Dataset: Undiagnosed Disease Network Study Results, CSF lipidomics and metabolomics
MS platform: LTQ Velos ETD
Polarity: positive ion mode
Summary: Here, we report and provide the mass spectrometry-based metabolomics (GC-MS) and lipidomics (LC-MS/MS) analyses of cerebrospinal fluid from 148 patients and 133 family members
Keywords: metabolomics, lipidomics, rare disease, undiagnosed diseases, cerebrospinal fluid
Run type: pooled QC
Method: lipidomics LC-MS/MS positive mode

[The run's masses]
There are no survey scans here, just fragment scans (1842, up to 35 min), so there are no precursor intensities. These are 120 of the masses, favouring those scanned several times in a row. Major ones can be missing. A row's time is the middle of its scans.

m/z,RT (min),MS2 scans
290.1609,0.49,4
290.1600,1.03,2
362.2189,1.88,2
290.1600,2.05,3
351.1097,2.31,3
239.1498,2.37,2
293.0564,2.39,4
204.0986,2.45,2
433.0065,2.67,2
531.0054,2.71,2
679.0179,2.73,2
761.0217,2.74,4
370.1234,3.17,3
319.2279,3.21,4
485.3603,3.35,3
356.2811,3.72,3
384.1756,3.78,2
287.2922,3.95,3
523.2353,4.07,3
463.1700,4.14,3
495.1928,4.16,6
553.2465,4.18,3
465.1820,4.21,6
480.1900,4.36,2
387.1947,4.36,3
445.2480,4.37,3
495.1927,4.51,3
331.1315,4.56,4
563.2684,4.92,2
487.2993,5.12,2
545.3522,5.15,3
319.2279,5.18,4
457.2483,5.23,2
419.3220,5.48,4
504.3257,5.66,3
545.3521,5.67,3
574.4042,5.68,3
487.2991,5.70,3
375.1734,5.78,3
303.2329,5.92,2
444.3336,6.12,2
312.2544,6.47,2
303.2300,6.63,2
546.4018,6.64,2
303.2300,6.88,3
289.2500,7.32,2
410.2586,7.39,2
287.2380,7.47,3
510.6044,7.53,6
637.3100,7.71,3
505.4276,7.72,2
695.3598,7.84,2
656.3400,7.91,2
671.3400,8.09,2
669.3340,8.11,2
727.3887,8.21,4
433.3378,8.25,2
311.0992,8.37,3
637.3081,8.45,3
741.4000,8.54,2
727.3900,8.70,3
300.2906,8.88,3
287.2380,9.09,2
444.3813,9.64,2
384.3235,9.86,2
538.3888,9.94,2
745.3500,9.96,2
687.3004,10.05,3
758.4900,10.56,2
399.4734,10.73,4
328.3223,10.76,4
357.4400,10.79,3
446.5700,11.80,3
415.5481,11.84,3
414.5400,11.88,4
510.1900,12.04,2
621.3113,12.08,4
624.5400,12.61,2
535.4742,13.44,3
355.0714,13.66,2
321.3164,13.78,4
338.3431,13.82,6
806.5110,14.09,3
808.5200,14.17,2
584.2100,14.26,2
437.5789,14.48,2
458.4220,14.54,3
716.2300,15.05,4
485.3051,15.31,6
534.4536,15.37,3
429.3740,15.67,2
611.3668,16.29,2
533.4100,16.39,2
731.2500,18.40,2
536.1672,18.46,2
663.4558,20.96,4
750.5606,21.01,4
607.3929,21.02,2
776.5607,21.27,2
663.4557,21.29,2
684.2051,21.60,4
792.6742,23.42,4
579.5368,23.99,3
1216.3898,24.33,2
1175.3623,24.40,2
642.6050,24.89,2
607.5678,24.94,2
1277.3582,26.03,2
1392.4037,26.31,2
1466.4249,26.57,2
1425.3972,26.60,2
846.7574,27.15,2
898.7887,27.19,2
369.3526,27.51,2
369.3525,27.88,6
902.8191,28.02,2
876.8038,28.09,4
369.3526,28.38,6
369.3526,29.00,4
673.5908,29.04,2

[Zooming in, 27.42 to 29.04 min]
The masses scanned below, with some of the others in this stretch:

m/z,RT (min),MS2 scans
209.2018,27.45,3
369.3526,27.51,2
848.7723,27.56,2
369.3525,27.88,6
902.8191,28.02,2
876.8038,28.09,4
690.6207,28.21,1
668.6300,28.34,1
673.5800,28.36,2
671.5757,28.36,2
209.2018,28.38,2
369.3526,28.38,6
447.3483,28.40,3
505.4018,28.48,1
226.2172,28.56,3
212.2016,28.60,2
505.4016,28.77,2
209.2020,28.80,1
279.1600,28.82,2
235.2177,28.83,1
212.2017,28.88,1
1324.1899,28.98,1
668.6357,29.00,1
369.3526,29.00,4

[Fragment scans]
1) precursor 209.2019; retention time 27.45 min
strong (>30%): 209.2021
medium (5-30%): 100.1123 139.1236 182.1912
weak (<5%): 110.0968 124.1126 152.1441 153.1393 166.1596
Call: C13H25N2+; most likely C13H24N2 as [M+H]+. No structure assigned.
Peak formulas, by exact mass: 209.2021: precursor; 182.1912: C12H24N+ loss of HCN; 166.1596: C11H20N+ loss of C2H5N; 153.1393: C9H17N2+ loss of C4H8; 152.1441: C10H18N+ loss of C3H7N; 139.1236: C8H15N2+ loss of C5H10; 124.1126: C8H14N+ loss of C5H11N; 100.1123: C6H14N+

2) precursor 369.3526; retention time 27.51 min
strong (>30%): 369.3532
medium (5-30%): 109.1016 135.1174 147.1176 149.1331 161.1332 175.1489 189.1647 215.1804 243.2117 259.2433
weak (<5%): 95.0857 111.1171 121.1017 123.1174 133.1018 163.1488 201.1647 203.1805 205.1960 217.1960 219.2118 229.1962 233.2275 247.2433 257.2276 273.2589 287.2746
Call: The ion is C27H45+.
Peak formulas, by exact mass: 369.3532: precursor; 287.2746: C21H35+ loss of C6H10; 273.2589: C20H33+ loss of C7H12; 259.2433: C19H31+; 257.2276: C19H29+; 247.2433: C18H31+; 243.2117: C18H27+; 233.2275: C17H29+; 229.1962: C17H25+; 219.2118: C16H27+; 217.1960: C16H25+; 215.1804: C16H23+; 205.1960: C15H25+; 203.1805: C15H23+; 201.1647: C15H21+; 189.1647: C14H21+; 175.1489: C13H19+; 163.1488: C12H19+; 161.1332: C12H17+; 149.1331: C11H17+; 147.1176: C11H15+; 135.1174: C10H15+; 133.1018: C10H13+; 123.1174: C9H15+; 121.1017: C9H13+; 111.1171: C8H15+; 109.1016: C8H13+; 95.0857: C7H11+

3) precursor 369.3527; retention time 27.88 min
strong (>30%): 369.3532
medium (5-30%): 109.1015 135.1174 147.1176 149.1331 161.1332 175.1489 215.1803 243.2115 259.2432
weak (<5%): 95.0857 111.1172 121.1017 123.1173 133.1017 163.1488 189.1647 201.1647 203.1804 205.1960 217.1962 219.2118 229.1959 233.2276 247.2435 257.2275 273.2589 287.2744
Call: The ion is C27H45+.
Peak formulas, by exact mass: 369.3532: precursor; 287.2744: C21H35+ loss of C6H10; 273.2589: C20H33+ loss of C7H12; 259.2432: C19H31+; 257.2275: C19H29+; 247.2435: C18H31+; 243.2115: C18H27+; 233.2276: C17H29+; 229.1959: C17H25+; 219.2118: C16H27+; 217.1962: C16H25+; 215.1803: C16H23+; 205.1960: C15H25+; 203.1804: C15H23+; 201.1647: C15H21+; 189.1647: C14H21+; 175.1489: C13H19+; 163.1488: C12H19+; 161.1332: C12H17+; 149.1331: C11H17+; 147.1176: C11H15+; 135.1174: C10H15+; 133.1017: C10H13+; 123.1173: C9H15+; 121.1017: C9H13+; 111.1172: C8H15+; 109.1015: C8H13+; 95.0857: C7H11+

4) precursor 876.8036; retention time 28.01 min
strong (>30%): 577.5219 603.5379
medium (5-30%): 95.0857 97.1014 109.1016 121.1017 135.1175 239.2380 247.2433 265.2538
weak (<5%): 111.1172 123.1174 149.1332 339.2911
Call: Lipid: TG 52:2 (C55H102O6, [M+NH4]+). Sum composition; the individual chains are not resolved.
Peak formulas, by exact mass: 603.5379: C39H71O4+; 577.5219: C37H69O4+; 265.2538: C18H33O+; 247.2433: C18H31+; 239.2380: C16H31O+; 135.1175: C10H15+; 123.1174: C9H15+; 121.1017: C9H13+; 109.1016: C8H13+; 97.1014: C7H13+; 95.0857: C7H11+

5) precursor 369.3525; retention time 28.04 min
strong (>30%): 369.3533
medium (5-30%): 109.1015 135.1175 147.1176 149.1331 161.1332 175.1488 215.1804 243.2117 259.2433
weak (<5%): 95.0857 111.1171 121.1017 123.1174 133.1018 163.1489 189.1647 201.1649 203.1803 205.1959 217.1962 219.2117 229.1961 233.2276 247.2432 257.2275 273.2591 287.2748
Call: The ion is C27H45+.
Peak formulas, by exact mass: 369.3533: precursor; 287.2748: C21H35+ loss of C6H10; 273.2591: C20H33+ loss of C7H12; 259.2433: C19H31+; 257.2275: C19H29+; 247.2432: C18H31+; 243.2117: C18H27+; 233.2276: C17H29+; 229.1961: C17H25+; 219.2117: C16H27+; 217.1962: C16H25+; 215.1804: C16H23+; 205.1959: C15H25+; 203.1803: C15H23+; 201.1649: C15H21+; 189.1647: C14H21+; 175.1488: C13H19+; 163.1489: C12H19+; 161.1332: C12H17+; 149.1331: C11H17+; 147.1176: C11H15+; 135.1175: C10H15+; 133.1018: C10H13+; 123.1174: C9H15+; 121.1017: C9H13+; 111.1171: C8H15+; 109.1015: C8H13+; 95.0857: C7H11+

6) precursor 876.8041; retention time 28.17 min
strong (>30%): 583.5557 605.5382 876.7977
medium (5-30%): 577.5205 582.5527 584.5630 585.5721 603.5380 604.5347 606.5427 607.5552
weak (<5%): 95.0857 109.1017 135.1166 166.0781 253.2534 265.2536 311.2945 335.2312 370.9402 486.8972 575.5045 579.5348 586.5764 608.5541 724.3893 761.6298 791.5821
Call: Precursor ion composition C55H106NO6+; no structure assigned.
Peak formulas, by exact mass: 876.7977: precursor; 605.5382: C38H71NO4+•; 604.5347: C38H70NO4+; 603.5380: C39H71O4+; 584.5630: C36H74NO4+; 579.5348: C37H71O4+; 577.5205: C37H69O4+; 575.5045: C37H67O4+; 311.2945: C20H39O2+; 265.2536: C18H33O+; 253.2534: C17H33O+; 135.1166: C10H15+; 109.1017: C8H13+; 95.0857: C7H11+

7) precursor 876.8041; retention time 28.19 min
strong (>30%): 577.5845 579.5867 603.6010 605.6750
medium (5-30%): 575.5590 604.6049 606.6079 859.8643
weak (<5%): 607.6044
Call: The ion is C55H106NO6+. This scan alone may not settle the call.

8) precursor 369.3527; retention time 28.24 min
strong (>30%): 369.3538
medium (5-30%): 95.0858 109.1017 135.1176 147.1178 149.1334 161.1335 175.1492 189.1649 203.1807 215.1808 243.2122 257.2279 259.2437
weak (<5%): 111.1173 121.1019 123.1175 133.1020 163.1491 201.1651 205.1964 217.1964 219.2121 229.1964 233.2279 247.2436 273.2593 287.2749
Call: The ion is C27H45+.
Peak formulas, by exact mass: 369.3538: precursor; 287.2749: C21H35+ loss of C6H10; 273.2593: C20H33+ loss of C7H12; 259.2437: C19H31+; 257.2279: C19H29+; 247.2436: C18H31+; 243.2122: C18H27+; 233.2279: C17H29+; 229.1964: C17H25+; 219.2121: C16H27+; 217.1964: C16H25+; 215.1808: C16H23+; 205.1964: C15H25+; 203.1807: C15H23+; 201.1651: C15H21+; 189.1649: C14H21+; 175.1492: C13H19+; 163.1491: C12H19+; 161.1335: C12H17+; 149.1334: C11H17+; 147.1178: C11H15+; 135.1176: C10H15+; 133.1020: C10H13+; 123.1175: C9H15+; 121.1019: C9H13+; 111.1173: C8H15+; 109.1017: C8H13+; 95.0858: C7H11+

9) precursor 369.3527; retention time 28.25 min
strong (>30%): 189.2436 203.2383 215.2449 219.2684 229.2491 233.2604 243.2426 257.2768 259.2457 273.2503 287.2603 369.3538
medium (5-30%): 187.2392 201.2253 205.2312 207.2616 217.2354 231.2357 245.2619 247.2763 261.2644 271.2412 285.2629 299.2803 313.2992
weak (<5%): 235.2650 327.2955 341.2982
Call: The ion is C27H45+. This scan alone may not settle the call. Much of the strong signal is not assigned to this ion.

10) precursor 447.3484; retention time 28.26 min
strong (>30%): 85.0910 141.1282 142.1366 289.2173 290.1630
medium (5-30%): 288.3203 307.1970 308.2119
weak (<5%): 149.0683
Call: Tentative composition C28H47O4+.
Possible structures for C28H46O4 [M+H]+ (probability): [4-(2-methylpropyl)-2-nonanoyloxyphenyl] nonanoate, CCCCCCCCC(=O)Oc1ccc(CC(C)C)cc1OC(=O)CCCCCCCC, p=4%; (2-nonanoyloxyphenyl) 10,10-dimethylundecanoate, CCCCCCCCC(=O)Oc1ccccc1OC(=O)CCCCCCCCC(C)(C)C, p=3%; (2-nonanoyloxyphenyl) 9-ethylundecanoate, CCCCCCCCC(=O)Oc1ccccc1OC(=O)CCCCCCCC(CC)CC, p=3%; none of these, p=90%
Peak formulas, by exact mass: 289.2173: C19H29O2+; 141.1282: C9H17O+

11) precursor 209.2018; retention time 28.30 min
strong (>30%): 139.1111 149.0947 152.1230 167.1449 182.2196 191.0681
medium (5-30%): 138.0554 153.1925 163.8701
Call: The ion is C13H25N2+. This scan alone may not settle the call.

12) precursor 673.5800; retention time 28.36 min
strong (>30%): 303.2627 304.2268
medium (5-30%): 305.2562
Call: Tentative composition C41H78NaO5+. Another ion of the same compound would help confirm this.

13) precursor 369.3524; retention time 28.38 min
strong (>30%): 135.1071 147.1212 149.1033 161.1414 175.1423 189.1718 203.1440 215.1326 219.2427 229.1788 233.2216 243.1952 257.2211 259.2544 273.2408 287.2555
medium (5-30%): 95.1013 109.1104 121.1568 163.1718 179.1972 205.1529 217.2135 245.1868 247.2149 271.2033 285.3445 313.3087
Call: Tentative composition C27H45+. This scan alone may not settle the call. Much of the strong signal is not assigned to this ion.

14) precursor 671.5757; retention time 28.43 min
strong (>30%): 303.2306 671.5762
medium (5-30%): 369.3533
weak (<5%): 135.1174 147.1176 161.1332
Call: A weak lead: CE 18:2, C45H76O2, [M+Na]+.
Peak formulas, by exact mass: 671.5762: precursor; 369.3533: C27H45+; 303.2306: C18H32NaO2+; 161.1332: C12H17+; 147.1176: C11H15+

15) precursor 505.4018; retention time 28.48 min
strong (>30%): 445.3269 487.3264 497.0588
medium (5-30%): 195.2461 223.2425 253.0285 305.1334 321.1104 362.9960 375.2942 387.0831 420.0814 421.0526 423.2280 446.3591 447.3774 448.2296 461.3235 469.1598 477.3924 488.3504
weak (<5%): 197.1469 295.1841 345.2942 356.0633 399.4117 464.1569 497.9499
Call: Tentative composition C30H53N2O4+. This scan alone may not settle the call.

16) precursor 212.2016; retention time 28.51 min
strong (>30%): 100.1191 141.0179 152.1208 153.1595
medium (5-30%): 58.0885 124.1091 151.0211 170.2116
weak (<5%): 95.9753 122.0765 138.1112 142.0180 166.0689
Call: Tentative composition C13H26NO+.

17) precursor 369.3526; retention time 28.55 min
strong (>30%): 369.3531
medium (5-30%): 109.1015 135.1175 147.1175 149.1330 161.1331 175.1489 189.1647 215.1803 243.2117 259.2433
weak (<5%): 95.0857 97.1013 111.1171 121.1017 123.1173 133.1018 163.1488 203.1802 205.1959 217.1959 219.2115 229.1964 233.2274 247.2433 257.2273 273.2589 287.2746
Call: The ion is C27H45+.
Peak formulas, by exact mass: 369.3531: precursor; 287.2746: C21H35+ loss of C6H10; 273.2589: C20H33+ loss of C7H12; 259.2433: C19H31+; 257.2273: C19H29+; 247.2433: C18H31+; 243.2117: C18H27+; 233.2274: C17H29+; 229.1964: C17H25+; 219.2115: C16H27+; 217.1959: C16H25+; 215.1803: C16H23+; 205.1959: C15H25+; 203.1802: C15H23+; 189.1647: C14H21+; 175.1489: C13H19+; 163.1488: C12H19+; 161.1331: C12H17+; 149.1330: C11H17+; 147.1175: C11H15+; 135.1175: C10H15+; 133.1018: C10H13+; 123.1173: C9H15+; 121.1017: C9H13+; 111.1171: C8H15+; 109.1015: C8H13+; 97.1013: C7H13+; 95.0857: C7H11+

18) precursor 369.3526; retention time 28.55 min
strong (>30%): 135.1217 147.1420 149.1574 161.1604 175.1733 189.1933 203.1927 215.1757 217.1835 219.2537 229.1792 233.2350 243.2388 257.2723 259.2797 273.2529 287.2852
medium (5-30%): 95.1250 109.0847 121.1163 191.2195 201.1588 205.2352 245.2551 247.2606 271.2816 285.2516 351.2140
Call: Tentative composition C27H45+. This scan alone may not settle the call. Much of the strong signal is not assigned to this ion.

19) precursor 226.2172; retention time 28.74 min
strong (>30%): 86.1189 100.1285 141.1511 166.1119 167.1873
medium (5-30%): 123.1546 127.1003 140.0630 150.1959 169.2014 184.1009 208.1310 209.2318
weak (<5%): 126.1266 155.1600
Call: Tentative composition C14H28NO+. This scan alone may not settle the call.

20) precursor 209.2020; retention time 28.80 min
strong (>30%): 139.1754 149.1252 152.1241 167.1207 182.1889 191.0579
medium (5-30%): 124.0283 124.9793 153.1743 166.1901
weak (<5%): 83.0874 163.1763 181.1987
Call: The ion is C13H25N2+. This scan alone may not settle the call.

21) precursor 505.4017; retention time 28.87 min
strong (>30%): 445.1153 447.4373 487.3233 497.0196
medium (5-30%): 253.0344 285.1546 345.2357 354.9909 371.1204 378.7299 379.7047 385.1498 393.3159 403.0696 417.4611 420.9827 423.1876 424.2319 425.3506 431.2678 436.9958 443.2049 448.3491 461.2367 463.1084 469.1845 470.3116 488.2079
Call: Tentative composition C30H53N2O4+. This scan alone may not settle the call.

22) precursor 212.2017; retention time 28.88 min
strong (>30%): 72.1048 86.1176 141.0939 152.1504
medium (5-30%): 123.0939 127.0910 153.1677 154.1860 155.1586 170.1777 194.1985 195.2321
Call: Tentative composition C13H26NO+.

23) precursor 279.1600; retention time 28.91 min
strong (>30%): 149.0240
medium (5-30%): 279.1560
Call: C16H23O4+; most likely C16H22O4 as [M+H]+. No structure assigned.
Possible structures for C16H22O4 [M+H]+ (probability): Dibutyl phthalate, CCCCOC(=O)c1ccccc1C(=O)OCCCC, p=30%; Octyl hydrogen phthalate, CCCCCCCCOC(=O)c1ccccc1C(=O)O, p=7%; Diisobutyl phthalate, CC(C)COC(=O)c1ccccc1C(=O)OCC(C)C, p=7%; none of these, p=56%
Peak formulas, by exact mass: 149.0240: C8H5O3+

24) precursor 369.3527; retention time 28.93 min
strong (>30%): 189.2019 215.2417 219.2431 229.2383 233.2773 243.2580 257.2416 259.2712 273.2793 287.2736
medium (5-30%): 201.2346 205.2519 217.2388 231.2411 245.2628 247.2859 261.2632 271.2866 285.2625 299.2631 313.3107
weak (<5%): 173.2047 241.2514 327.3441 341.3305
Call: The ion is C27H45+. This scan alone may not settle the call. Much of the strong signal is not assigned to this ion.

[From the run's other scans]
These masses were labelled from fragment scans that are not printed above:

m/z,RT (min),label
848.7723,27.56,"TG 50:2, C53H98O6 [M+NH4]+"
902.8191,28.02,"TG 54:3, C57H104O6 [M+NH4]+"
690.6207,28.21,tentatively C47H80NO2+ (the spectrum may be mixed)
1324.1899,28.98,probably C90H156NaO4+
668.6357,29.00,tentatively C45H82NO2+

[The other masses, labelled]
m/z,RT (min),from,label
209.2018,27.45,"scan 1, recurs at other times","probably C13H24N2 [M+H]+ (perhaps background, or a peak's tail)"
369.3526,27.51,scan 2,C27H45+
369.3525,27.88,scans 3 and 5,C27H45+
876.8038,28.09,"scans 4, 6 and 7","TG 52:2, C55H102O6 [M+NH4]+"
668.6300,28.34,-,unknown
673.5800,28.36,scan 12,tentatively C41H78NaO5+
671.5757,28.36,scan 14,"tentatively CE 18:2, C45H76O2 [M+Na]+"
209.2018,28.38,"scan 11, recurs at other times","probably C13H25N2+ (perhaps background, or a peak's tail)"
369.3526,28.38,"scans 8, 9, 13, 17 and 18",C27H45+
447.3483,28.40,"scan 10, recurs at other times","tentatively C28H47O4+ (perhaps background, or a peak's tail)"
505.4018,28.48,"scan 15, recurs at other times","tentatively C30H53N2O4+ (perhaps background, or a peak's tail)"
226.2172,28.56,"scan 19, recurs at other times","tentatively C14H28NO+ (perhaps background, or a peak's tail)"
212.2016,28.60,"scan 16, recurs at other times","tentatively C13H26NO+ (perhaps background, or a peak's tail)"
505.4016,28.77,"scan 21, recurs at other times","tentatively C30H53N2O4+ (perhaps background, or a peak's tail)"
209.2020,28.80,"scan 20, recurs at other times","probably C13H25N2+ (perhaps background, or a peak's tail)"
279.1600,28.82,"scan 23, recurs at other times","probably C16H22O4 [M+H]+ (perhaps background, or a peak's tail)"
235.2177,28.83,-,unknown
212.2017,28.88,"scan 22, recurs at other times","tentatively C13H26NO+ (perhaps background, or a peak's tail)"
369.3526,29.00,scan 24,probably C27H45+ (the spectrum may be mixed)